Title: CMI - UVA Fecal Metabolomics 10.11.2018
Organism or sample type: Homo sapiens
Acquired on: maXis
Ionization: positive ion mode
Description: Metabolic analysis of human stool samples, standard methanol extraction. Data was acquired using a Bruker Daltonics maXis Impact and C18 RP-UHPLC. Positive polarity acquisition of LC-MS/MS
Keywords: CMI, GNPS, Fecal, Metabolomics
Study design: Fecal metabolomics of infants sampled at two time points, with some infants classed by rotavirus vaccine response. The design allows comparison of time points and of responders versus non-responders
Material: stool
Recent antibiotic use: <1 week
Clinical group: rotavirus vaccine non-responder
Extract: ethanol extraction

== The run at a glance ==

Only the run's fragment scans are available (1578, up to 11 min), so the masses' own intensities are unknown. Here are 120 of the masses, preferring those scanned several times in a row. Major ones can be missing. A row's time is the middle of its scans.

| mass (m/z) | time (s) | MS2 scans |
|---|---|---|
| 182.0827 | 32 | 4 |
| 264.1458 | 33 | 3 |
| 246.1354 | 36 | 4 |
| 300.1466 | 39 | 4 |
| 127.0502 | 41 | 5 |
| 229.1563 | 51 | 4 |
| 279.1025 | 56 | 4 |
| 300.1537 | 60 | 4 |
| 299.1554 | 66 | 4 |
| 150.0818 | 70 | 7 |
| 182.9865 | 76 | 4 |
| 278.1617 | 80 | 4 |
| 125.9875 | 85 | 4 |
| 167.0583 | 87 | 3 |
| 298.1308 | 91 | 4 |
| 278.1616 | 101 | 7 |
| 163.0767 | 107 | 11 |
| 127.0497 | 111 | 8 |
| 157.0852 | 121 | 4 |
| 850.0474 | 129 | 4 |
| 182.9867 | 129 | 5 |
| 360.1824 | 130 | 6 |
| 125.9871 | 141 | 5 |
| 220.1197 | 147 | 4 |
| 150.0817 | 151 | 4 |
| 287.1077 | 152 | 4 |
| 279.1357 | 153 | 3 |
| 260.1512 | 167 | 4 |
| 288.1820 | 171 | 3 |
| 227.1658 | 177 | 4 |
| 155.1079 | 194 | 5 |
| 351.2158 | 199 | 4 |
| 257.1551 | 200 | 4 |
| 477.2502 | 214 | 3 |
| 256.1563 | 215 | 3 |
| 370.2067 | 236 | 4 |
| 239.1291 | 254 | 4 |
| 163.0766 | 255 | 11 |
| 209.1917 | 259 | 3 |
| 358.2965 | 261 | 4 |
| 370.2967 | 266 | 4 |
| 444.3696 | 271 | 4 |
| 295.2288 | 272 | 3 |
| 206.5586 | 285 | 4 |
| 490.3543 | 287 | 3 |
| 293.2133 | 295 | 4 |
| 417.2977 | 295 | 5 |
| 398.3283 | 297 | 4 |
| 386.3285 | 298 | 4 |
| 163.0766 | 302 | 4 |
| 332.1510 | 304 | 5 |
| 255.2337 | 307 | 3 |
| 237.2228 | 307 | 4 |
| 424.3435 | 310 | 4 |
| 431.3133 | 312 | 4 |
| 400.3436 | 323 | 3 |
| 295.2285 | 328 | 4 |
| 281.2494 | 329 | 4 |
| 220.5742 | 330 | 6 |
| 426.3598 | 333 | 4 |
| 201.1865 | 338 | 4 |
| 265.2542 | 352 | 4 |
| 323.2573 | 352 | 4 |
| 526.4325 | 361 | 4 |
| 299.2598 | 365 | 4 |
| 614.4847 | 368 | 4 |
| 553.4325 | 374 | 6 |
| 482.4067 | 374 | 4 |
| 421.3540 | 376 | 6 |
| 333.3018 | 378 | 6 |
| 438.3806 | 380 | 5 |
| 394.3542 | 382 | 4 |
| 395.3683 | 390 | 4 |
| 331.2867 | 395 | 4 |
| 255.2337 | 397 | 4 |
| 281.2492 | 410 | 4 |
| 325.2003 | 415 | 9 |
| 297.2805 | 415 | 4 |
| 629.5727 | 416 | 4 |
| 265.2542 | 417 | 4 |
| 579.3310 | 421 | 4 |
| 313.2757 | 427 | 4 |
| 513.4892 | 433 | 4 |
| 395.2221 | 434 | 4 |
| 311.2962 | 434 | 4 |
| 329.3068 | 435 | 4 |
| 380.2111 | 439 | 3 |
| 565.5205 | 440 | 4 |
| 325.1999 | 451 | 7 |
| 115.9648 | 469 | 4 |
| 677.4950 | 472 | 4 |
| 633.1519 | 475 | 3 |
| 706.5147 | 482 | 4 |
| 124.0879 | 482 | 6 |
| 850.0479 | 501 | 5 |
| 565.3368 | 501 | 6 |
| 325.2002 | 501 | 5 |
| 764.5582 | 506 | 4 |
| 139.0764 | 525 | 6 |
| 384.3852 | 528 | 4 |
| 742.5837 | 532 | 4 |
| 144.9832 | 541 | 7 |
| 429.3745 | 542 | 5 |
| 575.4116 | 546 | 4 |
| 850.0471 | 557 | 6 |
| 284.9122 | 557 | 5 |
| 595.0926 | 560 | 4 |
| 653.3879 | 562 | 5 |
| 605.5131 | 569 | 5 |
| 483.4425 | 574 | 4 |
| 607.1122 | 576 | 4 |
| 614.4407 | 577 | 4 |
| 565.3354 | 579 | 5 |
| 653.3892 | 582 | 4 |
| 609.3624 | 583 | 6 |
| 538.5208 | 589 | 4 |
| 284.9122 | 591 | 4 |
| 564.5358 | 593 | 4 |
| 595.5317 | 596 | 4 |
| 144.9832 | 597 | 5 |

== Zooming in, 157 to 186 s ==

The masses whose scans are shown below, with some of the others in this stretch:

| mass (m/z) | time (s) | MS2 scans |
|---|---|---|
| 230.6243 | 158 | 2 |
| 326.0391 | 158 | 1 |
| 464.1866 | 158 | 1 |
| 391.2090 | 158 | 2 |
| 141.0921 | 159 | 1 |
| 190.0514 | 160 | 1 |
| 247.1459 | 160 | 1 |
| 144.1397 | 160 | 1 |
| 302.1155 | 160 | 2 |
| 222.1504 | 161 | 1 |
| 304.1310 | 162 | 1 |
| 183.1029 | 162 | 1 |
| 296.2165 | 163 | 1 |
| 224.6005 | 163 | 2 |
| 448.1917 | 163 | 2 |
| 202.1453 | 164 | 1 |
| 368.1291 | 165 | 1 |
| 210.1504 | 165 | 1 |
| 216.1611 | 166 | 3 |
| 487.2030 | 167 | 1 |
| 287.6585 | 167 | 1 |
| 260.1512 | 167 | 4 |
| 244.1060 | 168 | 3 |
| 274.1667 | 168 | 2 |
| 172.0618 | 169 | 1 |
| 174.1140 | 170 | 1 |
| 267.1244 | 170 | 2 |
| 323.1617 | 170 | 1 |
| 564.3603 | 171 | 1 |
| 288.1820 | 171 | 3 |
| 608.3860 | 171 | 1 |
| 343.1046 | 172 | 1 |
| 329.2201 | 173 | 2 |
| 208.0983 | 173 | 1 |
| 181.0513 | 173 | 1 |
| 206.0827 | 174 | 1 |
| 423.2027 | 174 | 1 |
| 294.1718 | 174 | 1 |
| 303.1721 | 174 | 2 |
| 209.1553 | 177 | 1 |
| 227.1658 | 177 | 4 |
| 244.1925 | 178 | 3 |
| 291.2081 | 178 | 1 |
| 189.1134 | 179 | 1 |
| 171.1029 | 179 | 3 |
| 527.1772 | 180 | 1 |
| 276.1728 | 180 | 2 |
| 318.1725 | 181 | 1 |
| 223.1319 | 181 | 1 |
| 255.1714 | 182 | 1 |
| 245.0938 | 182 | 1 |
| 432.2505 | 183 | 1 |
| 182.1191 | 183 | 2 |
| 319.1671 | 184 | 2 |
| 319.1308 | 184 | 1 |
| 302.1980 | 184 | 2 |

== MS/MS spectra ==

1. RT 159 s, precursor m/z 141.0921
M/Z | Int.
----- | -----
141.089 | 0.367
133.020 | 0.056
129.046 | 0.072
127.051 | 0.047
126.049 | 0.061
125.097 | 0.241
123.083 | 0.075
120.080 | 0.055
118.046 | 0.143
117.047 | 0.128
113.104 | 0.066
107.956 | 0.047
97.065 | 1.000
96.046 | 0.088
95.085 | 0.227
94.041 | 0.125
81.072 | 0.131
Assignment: Composition C8H13O2+; not identified further. (p = 0.98).
Peak assignments:
94.041 C6H6O+•
97.065 C6H9O+ (C2H4O lost)

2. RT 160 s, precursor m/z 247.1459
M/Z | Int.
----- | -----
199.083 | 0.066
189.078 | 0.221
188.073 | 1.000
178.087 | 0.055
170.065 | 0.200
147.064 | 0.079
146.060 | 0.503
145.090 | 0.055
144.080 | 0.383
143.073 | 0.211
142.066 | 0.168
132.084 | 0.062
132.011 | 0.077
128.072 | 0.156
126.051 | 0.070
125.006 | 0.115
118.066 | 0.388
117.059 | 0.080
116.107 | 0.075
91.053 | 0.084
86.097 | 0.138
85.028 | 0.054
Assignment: Composition C14H19N2O2+; not identified further. This scan alone may not settle the call.

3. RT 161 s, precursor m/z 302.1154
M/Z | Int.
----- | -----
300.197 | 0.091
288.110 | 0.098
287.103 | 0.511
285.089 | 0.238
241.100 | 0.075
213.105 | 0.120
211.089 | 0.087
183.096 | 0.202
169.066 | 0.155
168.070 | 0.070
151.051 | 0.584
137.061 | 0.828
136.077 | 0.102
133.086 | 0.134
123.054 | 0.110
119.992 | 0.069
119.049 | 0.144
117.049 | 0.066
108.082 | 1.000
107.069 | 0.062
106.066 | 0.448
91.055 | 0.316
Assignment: Tentative composition C15H16N3O4+. (p = 0.58).
Possible structures for C15H15N3O4 [M+H]+ (probability):
1-(3-methoxy-5-nitrophenyl)-3-(4-methylphenyl)urea, COc1cc(NC(=O)Nc2ccc(C)cc2)cc([N+](=O)[O-])c1: 0.22
1-(2-methoxy-3-nitrophenyl)-3-(2-methylphenyl)urea, COc1c(NC(=O)Nc2ccccc2C)cccc1[N+](=O)[O-]: 0.05
1-(4-methoxy-2-nitrophenyl)-3-(2-methylphenyl)urea, COc1ccc(NC(=O)Nc2ccccc2C)c([N+](=O)[O-])c1: 0.04
something else: 0.69
Peak assignments:
91.055 C7H7+
106.066 C7H8N+
108.082 C7H10N+
136.077 C8H10NO+
137.061 C8H9O2+
151.051 C7H7N2O2+
169.066 C12H9O+
211.089 C13H11N2O+ (C2H5NO3 lost)
213.105 C13H13N2O+ (C2H3NO3 lost)
241.100 C14H13N2O2+ (CH3NO2 lost)
285.089 C15H13N2O4+ (NH3 lost)

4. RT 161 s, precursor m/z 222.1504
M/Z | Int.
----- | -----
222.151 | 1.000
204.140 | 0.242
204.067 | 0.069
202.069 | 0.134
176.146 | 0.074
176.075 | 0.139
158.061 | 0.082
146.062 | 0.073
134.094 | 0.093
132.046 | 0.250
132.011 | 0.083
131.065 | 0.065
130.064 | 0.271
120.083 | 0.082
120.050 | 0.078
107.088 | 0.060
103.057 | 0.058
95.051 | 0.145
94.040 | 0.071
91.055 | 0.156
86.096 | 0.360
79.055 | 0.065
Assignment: Composition C13H20NO2+; not identified further.

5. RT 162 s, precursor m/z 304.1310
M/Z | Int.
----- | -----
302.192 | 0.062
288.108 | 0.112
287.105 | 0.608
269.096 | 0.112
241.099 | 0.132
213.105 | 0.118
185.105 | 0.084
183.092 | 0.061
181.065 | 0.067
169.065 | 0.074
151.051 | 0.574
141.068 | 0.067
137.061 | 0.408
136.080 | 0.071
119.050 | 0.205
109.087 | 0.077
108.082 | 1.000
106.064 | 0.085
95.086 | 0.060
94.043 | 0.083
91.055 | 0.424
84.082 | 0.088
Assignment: Formula only (level 4): C15H17N3O4, [M+H]+.
Peak assignments:
84.082 C5H10N+
91.055 C7H7+
95.086 C7H11+
108.082 C7H10N+
119.050 C8H7O+
137.061 C8H9O2+
151.051 C7H7N2O2+
213.105 C13H13N2O+ (C2H5NO3 lost)
241.099 C14H13N2O2+ (CH5NO2 lost)
269.096 C15H13N2O3+ (H2O + NH3 lost)
287.105 C15H15N2O4+ (NH3 lost)

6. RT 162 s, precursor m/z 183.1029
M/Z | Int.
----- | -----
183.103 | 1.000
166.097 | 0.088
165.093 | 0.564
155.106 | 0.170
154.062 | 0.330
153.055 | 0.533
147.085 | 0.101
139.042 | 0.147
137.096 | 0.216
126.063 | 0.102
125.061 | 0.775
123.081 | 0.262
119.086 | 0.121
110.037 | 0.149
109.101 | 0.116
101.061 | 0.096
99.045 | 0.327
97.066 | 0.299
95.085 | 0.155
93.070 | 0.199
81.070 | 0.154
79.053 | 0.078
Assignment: C10H15O3+; most likely C10H14O3 as [M+H]+. No structure assigned. (p = 0.86).
Peak assignments:
81.070 C6H9+
93.070 C7H9+ (C3H6O3 lost)
95.085 C7H11+ (C3H4O3 lost)
97.066 C6H9O+ (C4H6O2 lost)
99.045 C5H7O2+ (C5H8O lost)
101.061 C5H9O2+ (C5H6O lost)
109.101 C8H13+ (C2H2O3 lost)
110.037 C6H6O2+•
119.086 C9H11+ (CH2O2 + H2O lost)
123.081 C8H11O+ (C2H4O2 lost)
125.061 C7H9O2+ (C3H6O lost)
137.096 C9H13O+ (CH2O2 lost)
153.055 C8H9O3+ (C2H6 lost)
154.062 C8H10O3+•
165.093 C10H13O2+ (H2O lost)
183.103 C10H15O3+ (precursor)

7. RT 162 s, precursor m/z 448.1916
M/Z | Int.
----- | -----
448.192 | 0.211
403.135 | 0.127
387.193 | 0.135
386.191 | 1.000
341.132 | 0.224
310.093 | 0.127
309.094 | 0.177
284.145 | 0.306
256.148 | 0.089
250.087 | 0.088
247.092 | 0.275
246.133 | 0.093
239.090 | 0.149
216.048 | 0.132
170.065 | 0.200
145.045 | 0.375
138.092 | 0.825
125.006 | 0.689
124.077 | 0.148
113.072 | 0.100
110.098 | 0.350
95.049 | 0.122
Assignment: Tentative composition C22H30N3O5S+. (p = 0.78).
Peak assignments:
95.049 C6H7O+
110.098 C7H12N+
113.072 C5H9N2O+
124.077 C7H10NO+
125.006 C6H5OS+
138.092 C8H12NO+
145.045 C5H9N2OS+
170.065 C8H12NOS+
216.048 C12H10NOS+
239.090 C16H15S+
246.133 C15H20NS+
247.092 C13H15N2OS+
386.191 C21H28N3O2S+ (CH2O3 lost)
403.135 C20H23N2O5S+ (C2H7N lost)
448.192 C22H30N3O5S+ (precursor)

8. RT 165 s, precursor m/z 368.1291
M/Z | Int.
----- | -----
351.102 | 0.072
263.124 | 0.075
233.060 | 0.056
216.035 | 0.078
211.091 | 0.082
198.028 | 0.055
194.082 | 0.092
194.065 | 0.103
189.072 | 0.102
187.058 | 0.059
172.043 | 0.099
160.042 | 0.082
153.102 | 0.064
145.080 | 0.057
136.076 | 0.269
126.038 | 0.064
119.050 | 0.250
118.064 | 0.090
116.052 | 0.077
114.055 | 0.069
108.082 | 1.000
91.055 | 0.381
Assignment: C16H22N3O5S+; most likely C16H21N3O5S as [M+H]+. No structure assigned. (p = 0.76).
Possible structures for C16H21N3O5S [M+H]+ (probability):
CC1=C(C(=O)O)NC(C(NC(=O)C(N)C2=CCC=CC2)C(=O)O)SC1: 0.12
CC1(C)C(C(=O)O)N2C(=O)C(NC(=O)C(N)C3=CCC=CC3)C2S1=O (in silico): 0.05
CC1(O)CSC2C(NC(=O)C(N)C3=CCC=CC3)C(=O)N2C1C(=O)O: 0.03
something else: 0.80
Peak assignments:
91.055 C7H7+
108.082 C7H10N+
114.055 C5H8NO2+
119.050 C8H7O+
126.038 C6H8NS+
136.076 C8H10NO+
145.080 C6H13N2S+
172.043 C7H10NO2S+
187.058 C12H11S+
194.065 C10H12NOS+
194.082 C10H12NO3+
211.091 C10H15N2OS+
216.035 C8H10NO4S+
233.060 C8H13N2O4S+
263.124 C14H19N2OS+
351.102 C16H19N2O5S+ (NH3 lost)

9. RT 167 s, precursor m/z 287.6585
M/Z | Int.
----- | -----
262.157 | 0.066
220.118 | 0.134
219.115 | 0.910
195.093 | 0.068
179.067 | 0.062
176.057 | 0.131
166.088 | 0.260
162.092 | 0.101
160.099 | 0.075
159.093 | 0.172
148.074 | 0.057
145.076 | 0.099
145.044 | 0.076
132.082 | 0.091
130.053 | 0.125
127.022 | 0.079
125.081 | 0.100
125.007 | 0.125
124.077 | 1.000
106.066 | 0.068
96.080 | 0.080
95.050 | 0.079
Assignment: Formula: undetermined. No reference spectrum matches.

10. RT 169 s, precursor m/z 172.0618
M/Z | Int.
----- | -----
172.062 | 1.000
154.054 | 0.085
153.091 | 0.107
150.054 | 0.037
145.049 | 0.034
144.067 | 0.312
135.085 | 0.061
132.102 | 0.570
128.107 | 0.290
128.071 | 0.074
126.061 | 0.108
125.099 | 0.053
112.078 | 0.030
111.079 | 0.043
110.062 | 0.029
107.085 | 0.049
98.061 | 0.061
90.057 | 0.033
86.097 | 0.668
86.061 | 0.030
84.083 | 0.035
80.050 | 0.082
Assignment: Composition C7H10NO4+; not identified further. This scan alone may not settle the call. Much of the strong signal is not assigned to this ion.

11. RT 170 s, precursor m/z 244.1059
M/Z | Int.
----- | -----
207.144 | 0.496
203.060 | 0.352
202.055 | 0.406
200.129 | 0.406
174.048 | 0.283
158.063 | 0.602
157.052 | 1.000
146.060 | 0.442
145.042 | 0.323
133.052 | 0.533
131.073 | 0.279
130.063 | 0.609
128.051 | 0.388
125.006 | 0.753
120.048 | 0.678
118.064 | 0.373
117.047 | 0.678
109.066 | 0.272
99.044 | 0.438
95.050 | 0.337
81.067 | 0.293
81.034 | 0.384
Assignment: Tentative composition C11H15N3NaO2+. Another ion of the same compound would help confirm this.

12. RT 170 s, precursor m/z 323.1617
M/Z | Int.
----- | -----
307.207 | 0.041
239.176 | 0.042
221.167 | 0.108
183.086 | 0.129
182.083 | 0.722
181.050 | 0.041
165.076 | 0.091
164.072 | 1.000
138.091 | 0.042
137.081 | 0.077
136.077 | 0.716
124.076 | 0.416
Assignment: Tentative composition C16H23N2O5+. (p = 0.51).
Peak assignments:
124.076 C7H10NO+
136.077 C8H10NO+
164.072 C9H10NO2+
181.050 C9H9O4+
182.083 C9H12NO3+
221.167 C13H21N2O+
239.176 C13H23N2O2+ (C3O3 lost)

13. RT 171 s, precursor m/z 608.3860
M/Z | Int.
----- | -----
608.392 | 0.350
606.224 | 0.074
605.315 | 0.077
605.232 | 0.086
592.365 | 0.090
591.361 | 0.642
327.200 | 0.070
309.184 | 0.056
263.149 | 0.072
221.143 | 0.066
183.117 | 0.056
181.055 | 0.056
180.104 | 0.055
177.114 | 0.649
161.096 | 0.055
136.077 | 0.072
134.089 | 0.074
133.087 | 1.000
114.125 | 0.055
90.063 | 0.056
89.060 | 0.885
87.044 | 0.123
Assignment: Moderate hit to HO-PEG13-OH, OCCOCCOCCOCCOCCOCCOCCOCCOCCOCCOCCOCCOCCO; C26H54O14 as [M+NH4]+. The formula is firmer than the structure.
Peak assignments:
87.044 C4H7O2+
89.060 C4H9O2+
133.087 C6H13O3+
177.114 C8H17O4+
608.392 C26H58NO14+ (precursor)

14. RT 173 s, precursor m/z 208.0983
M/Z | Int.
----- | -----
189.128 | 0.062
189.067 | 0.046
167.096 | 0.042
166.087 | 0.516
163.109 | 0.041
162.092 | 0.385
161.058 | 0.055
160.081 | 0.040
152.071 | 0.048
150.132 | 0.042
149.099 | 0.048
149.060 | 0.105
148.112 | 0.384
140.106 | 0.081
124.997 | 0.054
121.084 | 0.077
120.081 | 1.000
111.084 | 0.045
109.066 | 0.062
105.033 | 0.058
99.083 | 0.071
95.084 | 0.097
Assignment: [M+H]+ of C11H13NO3, probably N-acetylphenylalanine, CC(=O)NC(Cc1ccccc1)C(=O)O. (p = 0.76). Likely class: Carboxylic acids and derivatives.
Possible structures for C11H13NO3 [M+H]+ (probability):
N-acetylphenylalanine, CC(=O)NC(Cc1ccccc1)C(=O)O: 0.76
4-benzyl-2-(hydroxymethyl)-1,3-oxazolidin-5-one, O=C1OC(CO)NC1Cc1ccccc1: 0.04
something else: 0.20
Peak assignments:
109.066 C7H9O+ (C4H5NO2 lost)
120.081 C8H10N+ phenylalanine immonium
149.060 C9H9O2+ (C2H5NO lost)
152.071 C8H10NO2+ (C3H4O lost)
162.092 C10H12NO+ (CH2O2 lost)
166.087 C9H12NO2+ (C2H2O lost)

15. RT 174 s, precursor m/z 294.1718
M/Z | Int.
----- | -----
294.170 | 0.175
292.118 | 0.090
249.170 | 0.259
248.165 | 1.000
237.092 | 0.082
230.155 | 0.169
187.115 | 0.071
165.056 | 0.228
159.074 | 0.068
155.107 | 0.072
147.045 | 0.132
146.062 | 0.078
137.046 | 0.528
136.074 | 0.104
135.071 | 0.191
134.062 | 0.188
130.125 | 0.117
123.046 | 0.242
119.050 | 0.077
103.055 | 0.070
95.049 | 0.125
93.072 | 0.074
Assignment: Composition C16H24NO4+; not identified further. (p = 0.99). Likely class: Carboxylic acids and derivatives.
Peak assignments:
95.049 C6H7O+
103.055 C8H7+
119.050 C8H7O+
123.046 C7H7O2+
134.062 C8H8NO+
146.062 C9H8NO+
147.045 C9H7O2+
155.107 C9H15O2+
165.056 C9H9O3+
230.155 C15H20NO+ (CH2O2 + H2O lost)
248.165 C15H22NO2+ (CH2O2 lost)
294.170 C16H24NO4+ (precursor)

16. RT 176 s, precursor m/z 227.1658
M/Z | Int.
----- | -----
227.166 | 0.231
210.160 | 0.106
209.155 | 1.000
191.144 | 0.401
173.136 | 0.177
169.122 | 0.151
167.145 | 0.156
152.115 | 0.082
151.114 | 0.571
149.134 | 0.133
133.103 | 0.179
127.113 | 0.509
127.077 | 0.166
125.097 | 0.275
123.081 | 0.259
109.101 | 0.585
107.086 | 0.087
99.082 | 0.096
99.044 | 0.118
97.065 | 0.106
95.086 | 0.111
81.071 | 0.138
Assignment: C13H23O3+; most likely C13H22O3 as [M+H]+. No structure assigned. (p = 0.90).
Possible structures for C13H22O3 [M+H]+ (probability):
6,6-dimethyl-2,5,10-undecanetrione, CC(=O)CCCC(C)(C)C(=O)CCC(C)=O: 0.19
something else: 0.81
Peak assignments:
81.071 C6H9+
95.086 C7H11+
97.065 C6H9O+
99.044 C5H7O2+
107.086 C8H11+
109.101 C8H13+
123.081 C8H11O+
125.097 C8H13O+
127.077 C7H11O2+
127.113 C8H15O+
133.103 C10H13+
149.134 C11H17+ (C2H6O3 lost)
151.114 C10H15O+ (C3H8O2 lost)
167.145 C11H19O+ (C2H4O2 lost)
191.144 C13H19O+ (2 H2O lost)
209.155 C13H21O2+ (H2O lost)
227.166 C13H23O3+ (precursor)

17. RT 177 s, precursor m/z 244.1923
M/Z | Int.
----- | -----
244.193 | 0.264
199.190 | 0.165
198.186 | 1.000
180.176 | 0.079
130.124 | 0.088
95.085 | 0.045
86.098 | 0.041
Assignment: C13H26NO3+; most likely C13H25NO3 as [M+H]+. No structure assigned. (p = 0.97). Likely class: Carboxylic acids and derivatives.
Peak assignments:
86.098 C5H12N+
95.085 C7H11+
130.124 C7H16NO+
180.176 C12H22N+ (CH2O2 + H2O lost)
198.186 C12H24NO+ (CH2O2 lost)
244.193 C13H26NO3+ (precursor)

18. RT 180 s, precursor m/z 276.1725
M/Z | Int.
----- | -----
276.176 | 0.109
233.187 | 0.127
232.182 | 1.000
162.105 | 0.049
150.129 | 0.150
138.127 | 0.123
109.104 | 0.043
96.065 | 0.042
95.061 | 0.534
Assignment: Composition C15H22N3O2+; not identified further. (p = 0.95).
Possible structures for C15H21N3O2 [M+H]+ (probability):
CCCCCc1cccn1C(Cc1cnc[nH]1)C(=O)O (in silico): 0.12
something else: 0.88
Peak assignments:
95.061 C5H7N2+
150.129 C10H16N+
232.182 C14H22N3+ (CO2 lost)

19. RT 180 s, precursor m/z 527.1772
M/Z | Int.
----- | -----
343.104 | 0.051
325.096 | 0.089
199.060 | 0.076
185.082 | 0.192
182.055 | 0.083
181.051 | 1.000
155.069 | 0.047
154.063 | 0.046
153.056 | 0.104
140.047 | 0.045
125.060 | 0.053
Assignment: Tentatively COc1cc(C(=O)OCC2OC(Oc3cc(OC)c(OC)c(OC)c3)C(O)C(O)C2O)cc(OC)c1O or a related isomer (C24H30O13, [M+H]+). (p = 0.53). Likely class: Tannins.
Possible structures for C24H30O13 [M+H]+ (probability):
COc1cc(C(=O)OCC2OC(Oc3cc(OC)c(OC)c(OC)c3)C(O)C(O)C2O)cc(OC)c1O: 0.12
COc1cc(OC)c(OC2OC(COC(=O)c3cc(OC)c(O)c(OC)c3)C(O)C(O)C2O)c(OC)c1 (in silico): 0.04
something else: 0.84
Peak assignments:
125.060 C7H9O2+
153.056 C8H9O3+
181.051 C9H9O4+
185.082 C9H13O4+
199.060 C9H11O5+
325.096 C15H17O8+
343.104 C15H19O9+

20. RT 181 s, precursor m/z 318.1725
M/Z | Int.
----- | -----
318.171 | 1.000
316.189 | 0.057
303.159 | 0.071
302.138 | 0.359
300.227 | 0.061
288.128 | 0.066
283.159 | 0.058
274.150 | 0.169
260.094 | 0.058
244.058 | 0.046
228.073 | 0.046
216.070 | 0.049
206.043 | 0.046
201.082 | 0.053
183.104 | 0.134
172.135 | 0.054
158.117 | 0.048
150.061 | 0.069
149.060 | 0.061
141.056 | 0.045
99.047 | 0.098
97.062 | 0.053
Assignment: Tentative composition C18H24NO4+. This scan alone may not settle the call.

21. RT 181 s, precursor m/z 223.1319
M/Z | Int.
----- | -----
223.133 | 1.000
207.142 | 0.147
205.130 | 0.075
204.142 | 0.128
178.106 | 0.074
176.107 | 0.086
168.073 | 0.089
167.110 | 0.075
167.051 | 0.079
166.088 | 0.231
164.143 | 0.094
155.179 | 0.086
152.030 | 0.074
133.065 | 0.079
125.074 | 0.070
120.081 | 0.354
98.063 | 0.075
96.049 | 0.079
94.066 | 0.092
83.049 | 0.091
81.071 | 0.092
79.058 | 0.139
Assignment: Small ions: 166.088 C9H12NO2+, 81.071 C6H9+. Formula: undetermined. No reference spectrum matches.

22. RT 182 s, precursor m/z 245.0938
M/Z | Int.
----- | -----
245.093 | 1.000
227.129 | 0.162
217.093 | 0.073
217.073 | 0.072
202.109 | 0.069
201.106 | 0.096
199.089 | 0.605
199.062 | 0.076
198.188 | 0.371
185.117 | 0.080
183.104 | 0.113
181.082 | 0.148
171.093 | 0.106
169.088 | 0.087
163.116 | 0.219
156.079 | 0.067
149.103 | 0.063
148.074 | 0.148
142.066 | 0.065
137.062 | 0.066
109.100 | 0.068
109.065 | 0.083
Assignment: C13H13N2O3+; most likely C13H12N2O3 as [M+H]+. No structure assigned.

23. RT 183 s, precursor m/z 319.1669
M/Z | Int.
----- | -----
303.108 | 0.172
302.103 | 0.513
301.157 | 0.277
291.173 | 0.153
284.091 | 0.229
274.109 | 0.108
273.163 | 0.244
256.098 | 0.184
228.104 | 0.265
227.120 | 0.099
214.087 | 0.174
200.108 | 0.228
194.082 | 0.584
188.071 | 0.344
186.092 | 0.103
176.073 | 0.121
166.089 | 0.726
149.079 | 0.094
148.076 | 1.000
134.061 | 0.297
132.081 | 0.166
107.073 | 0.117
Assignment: C17H23N2O4+; most likely C17H22N2O4 as [M+H]+. No structure assigned. (p = 0.79).
Peak assignments:
107.073 C7H9N+•
132.081 C9H10N+
134.061 C8H8NO+
148.076 C9H10NO+
186.092 C12H12NO+
188.071 C11H10NO2+
194.082 C10H12NO3+
200.108 C13H14NO+
214.087 C13H12NO2+
227.120 C14H15N2O+ (C3H8O3 lost)
228.104 C14H14NO2+ (C3H9NO2 lost)
256.098 C15H14NO3+
273.163 C16H21N2O2+ (CH2O2 lost)
274.109 C15H16NO4+ (C2H7N lost)
291.173 C16H23N2O3+ (CO lost)
301.157 C17H21N2O3+ (H2O lost)

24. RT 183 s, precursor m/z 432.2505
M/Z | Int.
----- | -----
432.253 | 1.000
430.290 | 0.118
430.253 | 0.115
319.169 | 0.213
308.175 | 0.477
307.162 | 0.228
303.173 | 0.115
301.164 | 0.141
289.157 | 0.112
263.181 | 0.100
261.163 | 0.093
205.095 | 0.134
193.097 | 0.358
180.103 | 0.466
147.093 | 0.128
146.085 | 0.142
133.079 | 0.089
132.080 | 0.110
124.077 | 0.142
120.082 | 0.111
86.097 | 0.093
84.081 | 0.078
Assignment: Small ions: 147.093 C9H11N2+, 120.082 C8H10N+, 86.097 C5H12N+, 84.081 C5H10N+. Commonly read as 120.082 (phenylalanine immonium), 86.097 (leucine or isoleucine immonium), 84.081 (lysine or pipecolate immonium), though other structures fit. Formula: undetermined. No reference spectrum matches.

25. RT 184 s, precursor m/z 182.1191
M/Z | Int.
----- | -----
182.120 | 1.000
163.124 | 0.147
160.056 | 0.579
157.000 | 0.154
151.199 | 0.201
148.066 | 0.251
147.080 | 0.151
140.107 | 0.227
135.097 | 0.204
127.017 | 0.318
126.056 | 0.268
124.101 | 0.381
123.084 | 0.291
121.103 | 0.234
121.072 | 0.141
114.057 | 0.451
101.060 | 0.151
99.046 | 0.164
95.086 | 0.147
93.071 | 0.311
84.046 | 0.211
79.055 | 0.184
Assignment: C10H16NO2+; most likely C10H15NO2 as [M+H]+. No structure assigned.

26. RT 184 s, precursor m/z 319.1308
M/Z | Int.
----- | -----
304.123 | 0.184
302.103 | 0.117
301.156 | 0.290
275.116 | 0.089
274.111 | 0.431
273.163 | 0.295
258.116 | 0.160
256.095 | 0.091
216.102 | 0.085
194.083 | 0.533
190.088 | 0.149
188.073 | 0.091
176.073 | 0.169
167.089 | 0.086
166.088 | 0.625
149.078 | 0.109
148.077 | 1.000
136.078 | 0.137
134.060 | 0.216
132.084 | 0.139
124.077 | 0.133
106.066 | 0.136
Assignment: Tentative composition C16H19N2O5+. (p = 0.59).
Peak assignments:
106.066 C7H8N+
124.077 C7H10NO+
134.060 C8H8NO+
148.077 C9H10NO+
166.088 C9H12NO2+
176.073 C10H10NO2+
188.073 C11H10NO2+
190.088 C11H12NO2+
194.083 C10H12NO3+
216.102 C13H14NO2+
258.116 C15H16NO3+ (CH3NO2 lost)
274.111 C15H16NO4+ (CH3NO lost)
302.103 C16H16NO5+ (NH3 lost)

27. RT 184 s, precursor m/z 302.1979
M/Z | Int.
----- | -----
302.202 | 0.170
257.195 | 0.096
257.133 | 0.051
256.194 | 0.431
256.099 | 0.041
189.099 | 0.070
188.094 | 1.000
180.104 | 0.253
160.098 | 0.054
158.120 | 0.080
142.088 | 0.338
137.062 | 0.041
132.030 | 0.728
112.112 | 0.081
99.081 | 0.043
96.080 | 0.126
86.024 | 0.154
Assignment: C15H28NO5+; most likely C15H27NO5 as [M+H]+. No structure assigned. (p = 0.97). Likely class: Carboxylic acids and derivatives.
Peak assignments:
86.024 C3H4NO2+
99.081 C6H11O+
112.112 C7H14N+
132.030 C4H6NO4+
137.062 C8H9O2+
142.088 C7H12NO2+
160.098 C7H14NO3+
188.094 C8H14NO4+
256.194 C14H26NO3+ (CH2O2 lost)

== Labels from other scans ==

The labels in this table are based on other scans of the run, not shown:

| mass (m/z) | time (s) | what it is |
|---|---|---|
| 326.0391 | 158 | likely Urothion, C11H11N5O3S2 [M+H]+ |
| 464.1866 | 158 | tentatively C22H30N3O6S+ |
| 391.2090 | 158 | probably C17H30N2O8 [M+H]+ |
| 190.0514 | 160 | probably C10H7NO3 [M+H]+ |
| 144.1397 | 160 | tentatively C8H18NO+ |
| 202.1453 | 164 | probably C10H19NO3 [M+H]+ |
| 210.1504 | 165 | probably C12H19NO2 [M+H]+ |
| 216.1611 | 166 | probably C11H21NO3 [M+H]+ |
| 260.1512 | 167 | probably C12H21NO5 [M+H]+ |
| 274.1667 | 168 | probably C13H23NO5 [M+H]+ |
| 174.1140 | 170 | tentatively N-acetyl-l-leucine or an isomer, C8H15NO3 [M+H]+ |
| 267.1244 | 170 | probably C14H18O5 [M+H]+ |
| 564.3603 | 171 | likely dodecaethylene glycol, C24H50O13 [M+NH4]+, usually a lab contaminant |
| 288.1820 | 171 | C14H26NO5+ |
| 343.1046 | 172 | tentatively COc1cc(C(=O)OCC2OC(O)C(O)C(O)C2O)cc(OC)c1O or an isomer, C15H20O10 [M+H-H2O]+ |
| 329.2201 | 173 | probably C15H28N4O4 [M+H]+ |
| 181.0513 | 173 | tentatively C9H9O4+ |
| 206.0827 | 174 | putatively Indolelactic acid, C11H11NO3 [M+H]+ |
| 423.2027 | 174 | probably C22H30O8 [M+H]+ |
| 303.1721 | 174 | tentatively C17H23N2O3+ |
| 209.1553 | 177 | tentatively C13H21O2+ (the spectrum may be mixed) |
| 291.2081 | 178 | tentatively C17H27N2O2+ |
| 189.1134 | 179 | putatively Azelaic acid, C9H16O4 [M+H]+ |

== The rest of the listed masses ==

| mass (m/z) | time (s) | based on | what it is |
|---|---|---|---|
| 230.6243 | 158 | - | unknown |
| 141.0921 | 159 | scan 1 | C8H13O2+ |
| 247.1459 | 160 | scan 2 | probably C14H19N2O2+ |
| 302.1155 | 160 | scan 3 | tentatively C15H16N3O4+ |
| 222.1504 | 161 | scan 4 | probably C13H20NO2+ |
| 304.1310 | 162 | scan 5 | probably C15H17N3O4 [M+H]+ |
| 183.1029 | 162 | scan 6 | probably C10H14O3 [M+H]+ |
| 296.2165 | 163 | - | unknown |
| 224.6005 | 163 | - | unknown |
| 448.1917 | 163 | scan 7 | tentatively C22H30N3O5S+ |
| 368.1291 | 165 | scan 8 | probably C16H21N3O5S [M+H]+ |
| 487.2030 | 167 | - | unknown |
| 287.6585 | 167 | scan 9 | unknown |
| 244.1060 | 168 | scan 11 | tentatively C11H15N3NaO2+ |
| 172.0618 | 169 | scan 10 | probably C7H10NO4+ (the spectrum may be mixed) |
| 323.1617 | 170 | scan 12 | tentatively C16H23N2O5+ |
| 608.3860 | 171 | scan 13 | tentatively HO-PEG13-OH or an isomer, C26H54O14 [M+NH4]+, usually a lab contaminant |
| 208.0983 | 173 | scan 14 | likely N-acetylphenylalanine, C11H13NO3 [M+H]+ |
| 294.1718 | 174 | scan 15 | C16H24NO4+ |
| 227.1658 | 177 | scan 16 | probably C13H22O3 [M+H]+ |
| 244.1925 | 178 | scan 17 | probably C13H25NO3 [M+H]+ |
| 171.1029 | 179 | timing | probably [M+H-H2O]+ of the molecule that gives 189.1134 (putatively Azelaic acid) |
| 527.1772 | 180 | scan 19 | tentatively COc1cc(C(=O)OCC2OC(Oc3cc(OC)c(OC)c(OC)c3)C(O)C(O)C2O)cc(OC)c1O or an isomer, C24H30O13 [M+H]+ |
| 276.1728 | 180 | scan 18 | C15H22N3O2+ |
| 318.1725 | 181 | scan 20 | tentatively C18H24NO4+ |
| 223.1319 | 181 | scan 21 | unknown |
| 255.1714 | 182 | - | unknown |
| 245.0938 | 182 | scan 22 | probably C13H12N2O3 [M+H]+ |
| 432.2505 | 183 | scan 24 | unknown |
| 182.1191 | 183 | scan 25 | probably C10H15NO2 [M+H]+ |
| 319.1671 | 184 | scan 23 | probably C17H22N2O4 [M+H]+ |
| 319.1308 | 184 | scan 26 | tentatively C16H19N2O5+ |
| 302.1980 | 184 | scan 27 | probably C15H27NO5 [M+H]+ |

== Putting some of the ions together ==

- At 179 s, 2 masses probably come from one molecule, putatively Azelaic acid (C9H16O4): 189.1134 [M+H]+ and 171.1029 [M+H-H2O]+.